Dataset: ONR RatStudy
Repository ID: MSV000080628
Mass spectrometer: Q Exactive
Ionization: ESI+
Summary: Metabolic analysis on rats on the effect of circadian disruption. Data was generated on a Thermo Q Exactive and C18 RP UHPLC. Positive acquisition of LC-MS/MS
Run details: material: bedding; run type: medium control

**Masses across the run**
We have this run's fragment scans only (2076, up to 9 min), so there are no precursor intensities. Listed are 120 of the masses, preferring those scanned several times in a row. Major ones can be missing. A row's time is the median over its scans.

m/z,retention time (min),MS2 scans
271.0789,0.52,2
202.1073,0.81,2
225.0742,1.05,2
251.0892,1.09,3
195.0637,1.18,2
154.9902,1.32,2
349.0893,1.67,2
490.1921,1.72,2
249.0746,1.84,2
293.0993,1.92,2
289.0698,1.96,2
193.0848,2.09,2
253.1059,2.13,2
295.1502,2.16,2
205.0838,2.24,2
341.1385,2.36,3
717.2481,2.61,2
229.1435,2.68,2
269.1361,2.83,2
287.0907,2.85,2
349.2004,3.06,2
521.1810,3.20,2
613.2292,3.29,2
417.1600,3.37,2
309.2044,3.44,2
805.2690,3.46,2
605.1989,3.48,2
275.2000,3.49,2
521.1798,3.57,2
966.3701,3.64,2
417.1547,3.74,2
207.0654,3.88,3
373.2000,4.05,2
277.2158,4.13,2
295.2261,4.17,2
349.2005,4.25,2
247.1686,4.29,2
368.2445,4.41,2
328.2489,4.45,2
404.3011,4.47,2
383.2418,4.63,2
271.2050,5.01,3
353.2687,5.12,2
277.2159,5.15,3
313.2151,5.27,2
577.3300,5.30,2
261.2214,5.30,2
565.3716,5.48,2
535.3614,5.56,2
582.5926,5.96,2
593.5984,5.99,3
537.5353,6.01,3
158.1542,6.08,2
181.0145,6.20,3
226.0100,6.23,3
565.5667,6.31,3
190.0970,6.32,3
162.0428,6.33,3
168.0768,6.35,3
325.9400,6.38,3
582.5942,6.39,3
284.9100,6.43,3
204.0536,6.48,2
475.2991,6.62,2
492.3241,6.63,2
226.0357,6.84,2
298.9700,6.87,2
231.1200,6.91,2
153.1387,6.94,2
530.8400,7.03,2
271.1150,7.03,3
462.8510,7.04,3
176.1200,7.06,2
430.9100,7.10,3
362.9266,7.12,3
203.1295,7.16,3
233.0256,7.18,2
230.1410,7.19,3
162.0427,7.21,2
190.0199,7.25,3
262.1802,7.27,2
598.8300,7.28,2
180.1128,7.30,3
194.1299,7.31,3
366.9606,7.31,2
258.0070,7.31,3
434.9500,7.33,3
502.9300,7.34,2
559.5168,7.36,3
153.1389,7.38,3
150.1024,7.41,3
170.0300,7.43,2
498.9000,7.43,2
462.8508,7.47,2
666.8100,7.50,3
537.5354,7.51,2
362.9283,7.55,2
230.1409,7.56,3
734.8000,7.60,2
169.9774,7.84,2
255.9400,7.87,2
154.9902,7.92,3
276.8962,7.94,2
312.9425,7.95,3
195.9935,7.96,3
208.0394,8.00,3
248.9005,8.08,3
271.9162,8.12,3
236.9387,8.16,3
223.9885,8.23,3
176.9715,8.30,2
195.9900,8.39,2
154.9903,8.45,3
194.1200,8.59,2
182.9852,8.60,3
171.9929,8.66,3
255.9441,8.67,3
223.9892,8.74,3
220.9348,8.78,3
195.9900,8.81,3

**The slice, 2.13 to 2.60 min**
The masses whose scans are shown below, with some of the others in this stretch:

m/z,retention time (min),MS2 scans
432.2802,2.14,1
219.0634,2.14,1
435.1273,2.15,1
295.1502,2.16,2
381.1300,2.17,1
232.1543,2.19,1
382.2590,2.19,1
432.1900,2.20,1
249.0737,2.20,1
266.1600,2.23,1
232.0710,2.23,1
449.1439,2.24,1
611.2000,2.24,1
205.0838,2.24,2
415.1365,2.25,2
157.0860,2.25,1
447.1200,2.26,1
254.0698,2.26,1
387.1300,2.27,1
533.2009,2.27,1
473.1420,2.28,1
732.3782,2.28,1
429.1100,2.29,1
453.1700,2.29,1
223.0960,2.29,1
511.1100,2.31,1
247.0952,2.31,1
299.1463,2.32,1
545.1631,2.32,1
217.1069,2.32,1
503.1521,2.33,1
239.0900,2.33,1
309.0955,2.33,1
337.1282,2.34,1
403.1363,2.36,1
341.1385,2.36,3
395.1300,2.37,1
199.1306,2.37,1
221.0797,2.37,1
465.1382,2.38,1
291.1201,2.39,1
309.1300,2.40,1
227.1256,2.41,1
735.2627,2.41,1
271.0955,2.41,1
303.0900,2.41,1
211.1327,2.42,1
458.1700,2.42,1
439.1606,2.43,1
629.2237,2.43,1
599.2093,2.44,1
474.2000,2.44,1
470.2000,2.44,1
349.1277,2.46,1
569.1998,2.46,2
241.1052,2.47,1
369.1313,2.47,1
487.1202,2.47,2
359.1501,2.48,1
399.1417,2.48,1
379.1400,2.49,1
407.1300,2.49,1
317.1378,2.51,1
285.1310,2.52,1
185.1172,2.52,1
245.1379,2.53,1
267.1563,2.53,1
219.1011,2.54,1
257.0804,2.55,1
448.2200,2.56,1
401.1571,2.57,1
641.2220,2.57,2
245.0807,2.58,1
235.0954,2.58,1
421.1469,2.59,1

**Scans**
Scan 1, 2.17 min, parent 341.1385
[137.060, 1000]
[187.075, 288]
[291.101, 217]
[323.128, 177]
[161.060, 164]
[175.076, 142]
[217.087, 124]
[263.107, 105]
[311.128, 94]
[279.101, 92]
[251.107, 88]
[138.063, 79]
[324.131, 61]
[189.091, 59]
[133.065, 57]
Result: Composition C20H21O5+; not identified further.
Peaks:
133.065 C9H9O+
137.060 C8H9O2+
161.060 C10H9O2+ (loss of C10H12O3)
175.076 C11H11O2+ (loss of C9H10O3)
187.075 C12H11O2+ (loss of C8H10O3)
189.091 C12H13O2+ (loss of C8H8O3)
217.087 C13H13O3+ (loss of C7H8O2)
251.107 C17H15O2+ (loss of C3H6O3)
263.107 C18H15O2+ (loss of C2H6O3)
279.101 C18H15O3+ (loss of C2H6O2)
291.101 C19H15O3+
311.128 C19H19O4+ (loss of CH2O)
323.128 C20H19O4+ (loss of H2O)

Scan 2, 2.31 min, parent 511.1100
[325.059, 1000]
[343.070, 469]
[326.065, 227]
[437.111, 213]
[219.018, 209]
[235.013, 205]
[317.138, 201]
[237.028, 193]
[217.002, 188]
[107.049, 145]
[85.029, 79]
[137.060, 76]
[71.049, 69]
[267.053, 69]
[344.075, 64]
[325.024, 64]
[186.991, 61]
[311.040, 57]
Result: Losses from the precursor: C2H2O3 to 437.111. Small ions: 85.029 C4H5O2+.

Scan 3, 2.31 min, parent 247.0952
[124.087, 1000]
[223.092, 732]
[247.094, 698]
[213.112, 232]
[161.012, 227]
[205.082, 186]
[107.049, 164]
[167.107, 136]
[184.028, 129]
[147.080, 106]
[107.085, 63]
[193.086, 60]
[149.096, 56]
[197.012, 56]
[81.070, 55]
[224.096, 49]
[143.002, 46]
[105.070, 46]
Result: Small ions: 107.085 C8H11+, 81.070 C6H9+.

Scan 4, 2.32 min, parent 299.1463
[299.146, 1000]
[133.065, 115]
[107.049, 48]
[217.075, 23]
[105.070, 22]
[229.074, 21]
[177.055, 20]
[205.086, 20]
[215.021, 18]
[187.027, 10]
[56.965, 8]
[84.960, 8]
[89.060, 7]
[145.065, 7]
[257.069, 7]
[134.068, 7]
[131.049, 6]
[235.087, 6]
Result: Small ions: 105.070 C8H9+, 89.060 C4H9O2+.

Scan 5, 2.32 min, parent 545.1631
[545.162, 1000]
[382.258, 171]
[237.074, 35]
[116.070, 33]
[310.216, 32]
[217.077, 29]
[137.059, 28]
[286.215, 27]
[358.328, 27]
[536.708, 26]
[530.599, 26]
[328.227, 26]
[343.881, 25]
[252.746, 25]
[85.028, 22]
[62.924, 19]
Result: Small ions: 116.070 C5H10NO2+, 85.028 C4H5O2+.

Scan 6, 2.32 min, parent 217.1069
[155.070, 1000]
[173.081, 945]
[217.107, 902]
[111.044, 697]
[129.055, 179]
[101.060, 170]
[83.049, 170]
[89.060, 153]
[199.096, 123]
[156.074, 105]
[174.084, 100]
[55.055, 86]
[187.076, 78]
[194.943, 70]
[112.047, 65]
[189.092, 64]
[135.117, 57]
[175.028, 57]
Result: Tentatively Lactone G (AA-DEG), O=C1CCCCC(=O)OCCOCCO1 or a related isomer (C10H16O5, [M+H]+).
Peaks:
55.055 C4H7+ (loss of C6H10O5)
83.049 C5H7O+ (loss of C5H10O4)
89.060 C4H9O2+ (loss of C6H8O3)
101.060 C5H9O2+ (loss of C5H8O3)
111.044 C6H7O2+ (loss of C4H10O3)
129.055 C6H9O3+ (loss of C4H8O2)
155.070 C8H11O3+ (loss of C2H6O2)
173.081 C8H13O4+ (loss of C2H4O)
199.096 C10H15O4+ (loss of H2O)
217.107 precursor
Possible structures for C10H16O5 [M+H]+ (probability):
Lactone G (AA-DEG), O=C1CCCCC(=O)OCCOCCO1, p=0.49
something else, p=0.51

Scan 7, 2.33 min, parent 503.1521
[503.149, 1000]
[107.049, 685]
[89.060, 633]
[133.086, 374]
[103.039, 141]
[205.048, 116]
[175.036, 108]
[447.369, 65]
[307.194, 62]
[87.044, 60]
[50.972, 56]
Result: Ion formula probably C23H28NaO11+.
Peaks:
87.044 C4H7O2+
89.060 C4H9O2+
103.039 C4H7O3+
107.049 C7H7O+
133.086 C6H13O3+
175.036 C8H8NaO3+
205.048 C9H10NaO4+
503.149 precursor

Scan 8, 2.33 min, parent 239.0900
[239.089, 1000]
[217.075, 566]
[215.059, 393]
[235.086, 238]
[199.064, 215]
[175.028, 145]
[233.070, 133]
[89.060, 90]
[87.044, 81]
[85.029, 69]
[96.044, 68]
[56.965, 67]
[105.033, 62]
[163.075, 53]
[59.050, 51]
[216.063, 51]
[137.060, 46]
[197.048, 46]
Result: Ion formula probably C10H16NaO5+. A better scan would help confirm this. Some main peaks are unassigned, so the spectrum may be mixed.

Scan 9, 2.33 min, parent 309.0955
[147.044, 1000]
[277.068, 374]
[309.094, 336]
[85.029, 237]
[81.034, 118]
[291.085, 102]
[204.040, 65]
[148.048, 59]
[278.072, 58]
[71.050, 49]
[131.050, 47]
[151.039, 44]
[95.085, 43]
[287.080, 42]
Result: Tentative formulas, best first: C9H18N4O6P+, score 0.30; C13H18NaO7+, score 0.23. Losses from the precursor: H2O to 291.085, C6H10O5 to 147.044. Small ions: 85.029 C4H5O2+.

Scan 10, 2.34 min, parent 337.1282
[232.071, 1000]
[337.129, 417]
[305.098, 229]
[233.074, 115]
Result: Ion C15H22NaO7+, likely [M+Na]+ of C15H22O7; structure open.
Peaks:
232.071 C11H13NaO4+•
305.098 C14H18NaO6+ (loss of CH4O)
337.129 precursor
Possible structures for C15H22O7 [M+Na]+ (probability):
COc1cc(C=CCO)cc(OC)c1OC(CO)C(O)CO (in silico), p=0.18
something else, p=0.82

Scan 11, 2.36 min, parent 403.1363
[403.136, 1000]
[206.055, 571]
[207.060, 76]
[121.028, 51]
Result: Tentatively COc1cc(C(O)C(CO)Oc2c(OC)cc(CO)cc2OC)ccc1O (C19H24O8, [M+Na]+).
Peaks:
121.028 C7H5O2+
206.055 C9H11NaO4+•
403.136 precursor
Possible structures for C19H24O8 [M+Na]+ (probability):
COc1cc(C(O)C(CO)Oc2c(OC)cc(CO)cc2OC)ccc1O, p=0.56
something else, p=0.44

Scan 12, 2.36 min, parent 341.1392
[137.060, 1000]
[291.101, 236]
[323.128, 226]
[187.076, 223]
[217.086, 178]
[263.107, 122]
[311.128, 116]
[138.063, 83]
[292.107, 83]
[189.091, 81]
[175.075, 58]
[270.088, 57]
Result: Composition C20H21O5+; not identified further.
Peaks:
137.060 C8H9O2+
175.075 C11H11O2+ (loss of C9H10O3)
187.076 C12H11O2+ (loss of C8H10O3)
189.091 C12H13O2+ (loss of C8H8O3)
217.086 C13H13O3+ (loss of C7H8O2)
263.107 C18H15O2+ (loss of C2H6O3)
291.101 C19H15O3+
311.128 C19H19O4+ (loss of CH2O)
323.128 C20H19O4+ (loss of H2O)

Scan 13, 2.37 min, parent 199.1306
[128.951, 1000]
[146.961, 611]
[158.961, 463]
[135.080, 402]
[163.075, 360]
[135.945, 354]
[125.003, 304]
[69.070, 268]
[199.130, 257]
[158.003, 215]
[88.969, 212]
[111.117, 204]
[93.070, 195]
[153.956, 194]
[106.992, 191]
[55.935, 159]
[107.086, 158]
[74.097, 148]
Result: Small ions: 74.097 C4H12N+.

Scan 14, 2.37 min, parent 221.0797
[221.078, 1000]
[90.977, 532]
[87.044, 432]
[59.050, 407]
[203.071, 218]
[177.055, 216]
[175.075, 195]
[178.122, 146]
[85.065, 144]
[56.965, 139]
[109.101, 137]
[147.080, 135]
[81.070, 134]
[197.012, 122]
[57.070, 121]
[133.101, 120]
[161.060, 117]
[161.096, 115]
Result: Ion formula probably C10H14NaO4+. Another ion of the same compound would help confirm this.
Peaks:
57.070 C4H9+ (loss of C6H5NaO4)
59.050 C3H7O+ (loss of C7H7NaO3)
81.070 C6H9+ (loss of C4H5NaO4)
85.065 C5H9O+ (loss of C5H5NaO3)
87.044 C4H7O2+ (loss of C6H7NaO2)
109.101 C8H13+ (loss of C2HNaO4)
147.080 C10H11O+
161.060 C10H9O2+
221.078 precursor

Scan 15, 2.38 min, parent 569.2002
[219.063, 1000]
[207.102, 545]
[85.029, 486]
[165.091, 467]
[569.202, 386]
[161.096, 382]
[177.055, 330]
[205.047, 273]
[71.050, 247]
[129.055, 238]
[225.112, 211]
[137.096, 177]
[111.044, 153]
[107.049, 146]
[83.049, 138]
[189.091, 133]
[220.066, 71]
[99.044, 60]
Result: Ion formula probably C28H34NaO11+. A better scan would help confirm this.
Peaks:
71.050 C4H7O+
83.049 C5H7O+
85.029 C4H5O2+
99.044 C5H7O2+
107.049 C7H7O+
111.044 C6H7O2+
129.055 C6H9O3+
137.096 C9H13O+
161.096 C11H13O+
165.091 C10H13O2+
177.055 C10H9O3+
189.091 C12H13O2+
205.047 C9H10NaO4+
207.102 C12H15O3+
219.063 C10H12NaO4+
225.112 C12H17O4+
569.202 precursor

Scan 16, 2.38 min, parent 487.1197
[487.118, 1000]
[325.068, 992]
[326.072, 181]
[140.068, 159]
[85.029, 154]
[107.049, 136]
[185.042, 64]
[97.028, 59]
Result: Tentatively COc1cc(OC2OC(CO)C(O)C(O)C2O)c2c(c1)OC(c1ccc(O)cc1)C(O)C2=O or a related isomer (C22H24O11, [M+Na]+).
Peaks:
85.029 C4H5O2+
97.028 C5H5O2+
107.049 C7H7O+
185.042 C6H10NaO5+
325.068 C16H14NaO6+ (loss of C6H10O5)
487.118 precursor

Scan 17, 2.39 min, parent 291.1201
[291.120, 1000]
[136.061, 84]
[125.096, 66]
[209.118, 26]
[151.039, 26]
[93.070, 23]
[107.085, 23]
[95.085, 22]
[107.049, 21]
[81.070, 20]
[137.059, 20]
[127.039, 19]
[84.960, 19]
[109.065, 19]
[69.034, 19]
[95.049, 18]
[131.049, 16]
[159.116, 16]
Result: Ion formula probably C14H20NaO5+.
Peaks:
69.034 C4H5O+
81.070 C6H9+
93.070 C7H9+ (loss of C7H11NaO5)
95.049 C6H7O+ (loss of C8H13NaO4)
95.085 C7H11+ (loss of C7H9NaO5)
107.049 C7H7O+ (loss of C7H13NaO4)
107.085 C8H11+ (loss of C6H9NaO5)
109.065 C7H9O+ (loss of C7H11NaO4)
125.096 C8H13O+ (loss of C6H7NaO4)
127.039 C6H7O3+ (loss of C8H13NaO2)
131.049 C9H7O+
137.059 C8H9O2+ (loss of C6H11NaO3)
151.039 C8H7O3+ (loss of C6H13NaO2)
159.116 C12H15+ (loss of C2H5NaO5)
209.118 C12H17O3+ (loss of C2H3NaO2)
291.120 precursor

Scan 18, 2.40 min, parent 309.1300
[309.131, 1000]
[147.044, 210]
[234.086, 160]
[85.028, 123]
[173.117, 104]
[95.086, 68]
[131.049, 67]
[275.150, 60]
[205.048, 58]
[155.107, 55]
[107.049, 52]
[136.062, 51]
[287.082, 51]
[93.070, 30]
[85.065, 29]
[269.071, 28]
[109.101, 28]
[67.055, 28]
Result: Ion C14H22NaO6+, likely [M+Na]+ of C14H22O6; structure open. A better scan would help confirm this.
Peaks:
67.055 C5H7+
85.028 C4H5O2+
85.065 C5H9O+
93.070 C7H9+
95.086 C7H11+
107.049 C7H7O+
109.101 C8H13+
131.049 C9H7O+
147.044 C9H7O2+
155.107 C9H15O2+ (loss of C5H7NaO4)
173.117 C9H17O3+ (loss of C5H5NaO3)
205.048 C9H10NaO4+ (loss of C5H12O2)
234.086 C11H15NaO4+•
309.131 precursor

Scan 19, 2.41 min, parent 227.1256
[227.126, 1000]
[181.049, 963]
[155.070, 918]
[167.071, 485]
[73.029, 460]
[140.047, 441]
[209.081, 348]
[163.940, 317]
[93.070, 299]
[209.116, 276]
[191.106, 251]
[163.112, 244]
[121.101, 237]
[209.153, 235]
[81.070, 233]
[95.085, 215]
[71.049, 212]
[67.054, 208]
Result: Ion formula probably C10H20NaO4+. The call may need more than this one scan.

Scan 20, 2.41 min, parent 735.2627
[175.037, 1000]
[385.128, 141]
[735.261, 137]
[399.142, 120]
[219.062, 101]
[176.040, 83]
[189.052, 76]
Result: Ion formula probably C37H44NaO14+.
Peaks:
175.037 C8H8NaO3+
189.052 C9H10NaO3+
219.062 C10H12NaO4+
735.261 precursor
Possible structures for C37H44O14 [M+Na]+ (probability):
COc1cc(C(O)C(CO)Oc2ccc(C(O)C(CO)Oc3ccc(C(O)C(CO)c4ccc(O)c(OC)c4)cc3OC)cc2OC)ccc1O, p=0.13
something else, p=0.87

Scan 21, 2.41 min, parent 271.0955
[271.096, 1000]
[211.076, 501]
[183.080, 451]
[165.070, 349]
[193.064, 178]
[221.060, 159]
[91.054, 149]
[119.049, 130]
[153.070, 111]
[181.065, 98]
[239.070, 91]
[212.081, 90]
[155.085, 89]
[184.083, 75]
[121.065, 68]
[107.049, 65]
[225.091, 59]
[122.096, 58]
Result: Tentatively COc1cc(C=Cc2ccc(O)c(C=O)c2)ccc1O or a related isomer (C16H14O4, [M+H]+).
Peaks:
91.054 C7H7+ (loss of C9H8O4)
107.049 C7H7O+ (loss of C9H8O3)
119.049 C8H7O+ (loss of C8H8O3)
121.065 C8H9O+ (loss of C8H6O3)
153.070 C12H9+ (loss of C4H6O4)
155.085 C12H11+ (loss of C4H4O4)
165.070 C13H9+ (loss of C3H6O4)
181.065 C13H9O+ (loss of C3H6O3)
183.080 C13H11O+ (loss of C3H4O3)
193.064 C14H9O+ (loss of C2H6O3)
211.076 C14H11O2+ (loss of C2H4O2)
221.060 C15H9O2+
225.091 C15H13O2+ (loss of CH2O2)
239.070 C15H11O3+ (loss of CH4O)
271.096 precursor
Possible structures for C16H14O4 [M+H]+ (probability):
COc1cc(C=Cc2ccc(O)c(C=O)c2)ccc1O, p=0.12
COc1cc(C=Cc2ccc(O)cc2)cc(C=O)c1O (in silico), p=0.05
something else, p=0.83

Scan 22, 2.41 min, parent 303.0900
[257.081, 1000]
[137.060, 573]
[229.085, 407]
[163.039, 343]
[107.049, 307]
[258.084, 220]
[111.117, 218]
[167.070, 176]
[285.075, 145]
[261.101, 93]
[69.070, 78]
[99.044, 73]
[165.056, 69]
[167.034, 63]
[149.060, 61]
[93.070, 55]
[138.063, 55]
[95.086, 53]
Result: Small ions: 111.117 C8H15+, 95.086 C7H11+, 93.070 C7H9+, 69.070 C5H9+.

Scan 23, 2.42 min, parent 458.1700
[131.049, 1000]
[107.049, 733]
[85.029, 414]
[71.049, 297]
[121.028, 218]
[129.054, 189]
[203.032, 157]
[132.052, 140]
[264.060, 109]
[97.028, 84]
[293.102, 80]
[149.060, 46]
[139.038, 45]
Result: Tentative formulas, best first: C26H24N3O5+, score 0.10. Small ions: 85.029 C4H5O2+.

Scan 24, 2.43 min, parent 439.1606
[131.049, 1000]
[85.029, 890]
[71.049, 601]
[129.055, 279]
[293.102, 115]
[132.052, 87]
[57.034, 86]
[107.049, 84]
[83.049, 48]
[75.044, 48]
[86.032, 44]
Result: Tentatively CC1OC(OCC2OC(OC(=O)C=Cc3ccccc3)C(O)C(O)C2O)C(O)C(O)C1O or a related isomer (C21H28O11, [M+H-H2O]+).
Peaks:
57.034 C3H5O+
71.049 C4H7O+
75.044 C3H7O2+
83.049 C5H7O+
85.029 C4H5O2+
107.049 C7H7O+
129.055 C6H9O3+
131.049 C9H7O+
293.102 C15H17O6+ (loss of C6H10O4)
Possible structures for C21H28O11 [M+H-H2O]+ (probability):
CC1OC(OCC2OC(OC(=O)C=Cc3ccccc3)C(O)C(O)C2O)C(O)C(O)C1O, p=0.34
something else, p=0.66

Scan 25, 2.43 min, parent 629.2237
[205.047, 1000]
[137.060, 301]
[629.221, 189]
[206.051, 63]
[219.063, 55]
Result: Ion C30H38NaO13+, likely [M+Na]+ of C30H38O13; structure open.
Peaks:
137.060 C8H9O2+
205.047 C9H10NaO4+
219.063 C10H12NaO4+
629.221 precursor

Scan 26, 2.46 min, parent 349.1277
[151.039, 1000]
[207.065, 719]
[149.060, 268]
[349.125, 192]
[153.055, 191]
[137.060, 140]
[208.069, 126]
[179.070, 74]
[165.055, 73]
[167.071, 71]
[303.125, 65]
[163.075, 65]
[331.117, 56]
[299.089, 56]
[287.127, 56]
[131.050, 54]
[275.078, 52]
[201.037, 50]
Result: Ion C18H21O7+, likely [M+H]+ of C18H20O7; structure open.
Peaks:
131.050 C9H7O+
137.060 C8H9O2+
149.060 C9H9O2+
151.039 C8H7O3+ (loss of C10H14O4)
153.055 C8H9O3+ (loss of C10H12O4)
163.075 C10H11O2+ (loss of C8H10O5)
165.055 C9H9O3+ (loss of C9H12O4)
167.071 C9H11O3+ (loss of C9H10O4)
179.070 C10H11O3+ (loss of C8H10O4)
207.065 C11H11O4+ (loss of C7H10O3)
287.127 C17H19O4+ (loss of CH2O3)
331.117 C18H19O6+ (loss of H2O)
349.125 precursor

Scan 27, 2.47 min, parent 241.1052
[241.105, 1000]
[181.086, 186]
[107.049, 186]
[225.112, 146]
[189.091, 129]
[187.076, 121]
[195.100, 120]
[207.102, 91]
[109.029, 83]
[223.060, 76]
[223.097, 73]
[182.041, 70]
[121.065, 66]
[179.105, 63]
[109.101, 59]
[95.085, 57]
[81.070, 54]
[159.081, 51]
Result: Ion C10H18NaO5+, likely [M+Na]+ of C10H18O5; structure open. Another ion of the same compound would help confirm this.
Peaks:
81.070 C6H9+ (loss of C4H9NaO5)
95.085 C7H11+ (loss of C3H7NaO5)
107.049 C7H7O+
109.029 C6H5O2+
109.101 C8H13+ (loss of C2H5NaO5)
121.065 C8H9O+
179.105 C9H16NaO2+ (loss of CH2O3)
181.086 C10H13O3+
195.100 C9H16NaO3+ (loss of CH2O2)
241.105 precursor

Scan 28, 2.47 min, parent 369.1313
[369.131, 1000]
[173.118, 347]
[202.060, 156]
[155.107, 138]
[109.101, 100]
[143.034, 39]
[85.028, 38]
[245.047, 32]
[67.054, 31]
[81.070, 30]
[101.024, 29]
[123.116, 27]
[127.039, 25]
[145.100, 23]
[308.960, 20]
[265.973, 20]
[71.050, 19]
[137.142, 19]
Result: Tentative formulas, best first: C14H26O9P+, score 0.30. Small ions: 123.116 C9H15+, 109.101 C8H13+, 101.024 C4H5O3+, 85.028 C4H5O2+, 81.070 C6H9+, 67.054 C5H7+.

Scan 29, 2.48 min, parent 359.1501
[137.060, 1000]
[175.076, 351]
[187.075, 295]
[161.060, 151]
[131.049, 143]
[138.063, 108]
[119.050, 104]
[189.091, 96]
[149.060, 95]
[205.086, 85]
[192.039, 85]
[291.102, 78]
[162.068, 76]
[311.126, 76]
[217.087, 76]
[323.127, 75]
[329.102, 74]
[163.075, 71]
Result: Tentatively COc1cc(C(O)C(CO)Oc2ccc(C=CCO)cc2OC)ccc1O (C20H24O7, [M+H-H2O]+).
Peaks:
119.050 C8H7O+
131.049 C9H7O+
137.060 C8H9O2+
149.060 C9H9O2+
161.060 C10H9O2+ (loss of C10H14O4)
163.075 C10H11O2+ (loss of C10H12O4)
175.076 C11H11O2+ (loss of C9H12O4)
187.075 C12H11O2+ (loss of C8H12O4)
189.091 C12H13O2+ (loss of C8H10O4)
205.086 C12H13O3+ (loss of C8H10O3)
217.087 C13H13O3+ (loss of C7H10O3)
291.102 C19H15O3+
311.126 C19H19O4+ (loss of CH4O2)
323.127 C20H19O4+ (loss of 2 H2O)
329.102 C18H17O6+ (loss of C2H6)
Possible structures for C20H24O7 [M+H-H2O]+ (probability):
COc1cc(C(O)C(CO)Oc2ccc(C=CCO)cc2OC)ccc1O, p=0.56
something else, p=0.44

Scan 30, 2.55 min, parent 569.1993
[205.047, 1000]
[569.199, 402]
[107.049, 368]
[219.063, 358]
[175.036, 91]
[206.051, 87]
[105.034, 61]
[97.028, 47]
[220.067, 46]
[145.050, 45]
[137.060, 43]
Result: Ion formula probably C28H34NaO11+.
Peaks:
97.028 C5H5O2+
105.034 C7H5O+
107.049 C7H7O+
137.060 C8H9O2+
145.050 C6H9O4+
175.036 C8H8NaO3+
205.047 C9H10NaO4+
219.063 C10H12NaO4+
569.199 precursor

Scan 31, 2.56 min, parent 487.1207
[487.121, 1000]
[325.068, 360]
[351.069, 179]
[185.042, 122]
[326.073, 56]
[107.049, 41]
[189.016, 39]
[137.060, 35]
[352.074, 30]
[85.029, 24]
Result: Tentatively COc1cc(OC2OC(CO)C(O)C(O)C2O)c2c(c1)OC(c1ccc(O)cc1)C(O)C2=O or a related isomer (C22H24O11, [M+Na]+). Likely class: Flavonoids.
Peaks:
85.029 C4H5O2+
107.049 C7H7O+
137.060 C8H9O2+
185.042 C6H10NaO5+
189.016 C8H6NaO4+
325.068 C16H14NaO6+ (loss of C6H10O5)
487.121 precursor

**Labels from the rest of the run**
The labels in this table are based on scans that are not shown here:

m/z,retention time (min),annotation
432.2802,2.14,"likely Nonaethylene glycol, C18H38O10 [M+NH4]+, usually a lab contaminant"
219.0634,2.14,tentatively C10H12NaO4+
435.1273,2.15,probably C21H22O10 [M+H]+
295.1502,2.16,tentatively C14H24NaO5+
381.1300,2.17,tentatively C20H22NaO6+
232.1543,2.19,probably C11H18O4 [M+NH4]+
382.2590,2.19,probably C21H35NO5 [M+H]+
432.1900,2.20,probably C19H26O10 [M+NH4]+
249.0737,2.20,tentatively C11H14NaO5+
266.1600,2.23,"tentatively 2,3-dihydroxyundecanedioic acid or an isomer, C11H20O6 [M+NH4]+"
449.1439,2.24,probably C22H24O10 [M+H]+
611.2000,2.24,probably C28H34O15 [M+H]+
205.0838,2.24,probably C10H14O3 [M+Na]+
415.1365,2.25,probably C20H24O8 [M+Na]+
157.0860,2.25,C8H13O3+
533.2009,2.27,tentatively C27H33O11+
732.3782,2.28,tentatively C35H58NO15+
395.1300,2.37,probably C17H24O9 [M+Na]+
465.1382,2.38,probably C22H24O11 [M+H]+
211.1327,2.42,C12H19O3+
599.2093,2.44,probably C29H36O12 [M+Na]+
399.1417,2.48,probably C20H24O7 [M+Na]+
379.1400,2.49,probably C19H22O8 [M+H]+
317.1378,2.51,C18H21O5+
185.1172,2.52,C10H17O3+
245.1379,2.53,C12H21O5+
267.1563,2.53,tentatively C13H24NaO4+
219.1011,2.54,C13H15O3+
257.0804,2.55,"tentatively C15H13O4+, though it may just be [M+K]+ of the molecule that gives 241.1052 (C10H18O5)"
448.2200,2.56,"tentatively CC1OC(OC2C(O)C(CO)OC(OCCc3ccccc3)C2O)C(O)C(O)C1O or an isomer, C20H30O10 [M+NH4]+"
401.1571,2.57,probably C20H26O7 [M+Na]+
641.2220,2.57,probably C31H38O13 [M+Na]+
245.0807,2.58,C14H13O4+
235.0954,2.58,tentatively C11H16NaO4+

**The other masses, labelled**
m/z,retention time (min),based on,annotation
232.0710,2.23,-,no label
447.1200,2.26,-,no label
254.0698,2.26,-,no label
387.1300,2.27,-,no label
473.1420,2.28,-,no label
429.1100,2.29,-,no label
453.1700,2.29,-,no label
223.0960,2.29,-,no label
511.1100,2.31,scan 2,no label
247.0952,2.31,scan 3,no label
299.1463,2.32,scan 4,no label
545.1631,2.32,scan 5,no label
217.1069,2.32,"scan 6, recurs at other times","tentatively Lactone G (AA-DEG) or an isomer, C10H16O5 [M+H]+, usually a lab contaminant (perhaps background, or a peak's tail)"
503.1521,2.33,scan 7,tentatively C23H28NaO11+
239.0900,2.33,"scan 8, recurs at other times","tentatively C10H16NaO5+ (the spectrum may be mixed) (perhaps background, or a peak's tail)"
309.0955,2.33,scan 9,no label
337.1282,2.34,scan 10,probably C15H22O7 [M+Na]+
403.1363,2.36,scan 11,"tentatively COc1cc(C(O)C(CO)Oc2c(OC)cc(CO)cc2OC)ccc1O, C19H24O8 [M+Na]+"
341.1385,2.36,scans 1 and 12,C20H21O5+
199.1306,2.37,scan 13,no label
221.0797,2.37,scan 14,tentatively C10H14NaO4+
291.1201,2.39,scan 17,tentatively C14H20NaO5+
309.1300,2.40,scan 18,probably C14H22O6 [M+Na]+
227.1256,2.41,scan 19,tentatively C10H20NaO4+
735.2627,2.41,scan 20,tentatively C37H44NaO14+
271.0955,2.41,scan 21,"tentatively COc1cc(C=Cc2ccc(O)c(C=O)c2)ccc1O or an isomer, C16H14O4 [M+H]+"
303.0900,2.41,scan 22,no label
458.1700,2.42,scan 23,no label
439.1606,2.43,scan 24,"tentatively CC1OC(OCC2OC(OC(=O)C=Cc3ccccc3)C(O)C(O)C2O)C(O)C(O)C1O or an isomer, C21H28O11 [M+H-H2O]+"
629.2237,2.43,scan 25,probably C30H38O13 [M+Na]+
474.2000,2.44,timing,probably [M+NH4]+ of the molecule that gives 439.1606 (C21H28O11)
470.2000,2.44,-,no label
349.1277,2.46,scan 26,probably C18H20O7 [M+H]+
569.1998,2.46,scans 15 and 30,tentatively C28H34NaO11+
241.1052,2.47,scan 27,probably C10H18O5 [M+Na]+
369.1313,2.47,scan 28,no label
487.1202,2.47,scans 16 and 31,"tentatively COc1cc(OC2OC(CO)C(O)C(O)C2O)c2c(c1)OC(c1ccc(O)cc1)C(O)C2=O or an isomer, C22H24O11 [M+Na]+"
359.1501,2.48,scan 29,"tentatively COc1cc(C(O)C(CO)Oc2ccc(C=CCO)cc2OC)ccc1O, C20H24O7 [M+H-H2O]+"
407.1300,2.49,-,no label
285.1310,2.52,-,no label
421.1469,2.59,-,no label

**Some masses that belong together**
- At 2.43 min, 2 masses probably come from one molecule, tentatively CC1OC(OCC2OC(OC(=O)C=Cc3ccccc3)C(O)C(O)C2O)C(O)C(O)C1O or an isomer (C21H28O11): 439.1606 [M+H-H2O]+ and 474.2000 [M+NH4]+.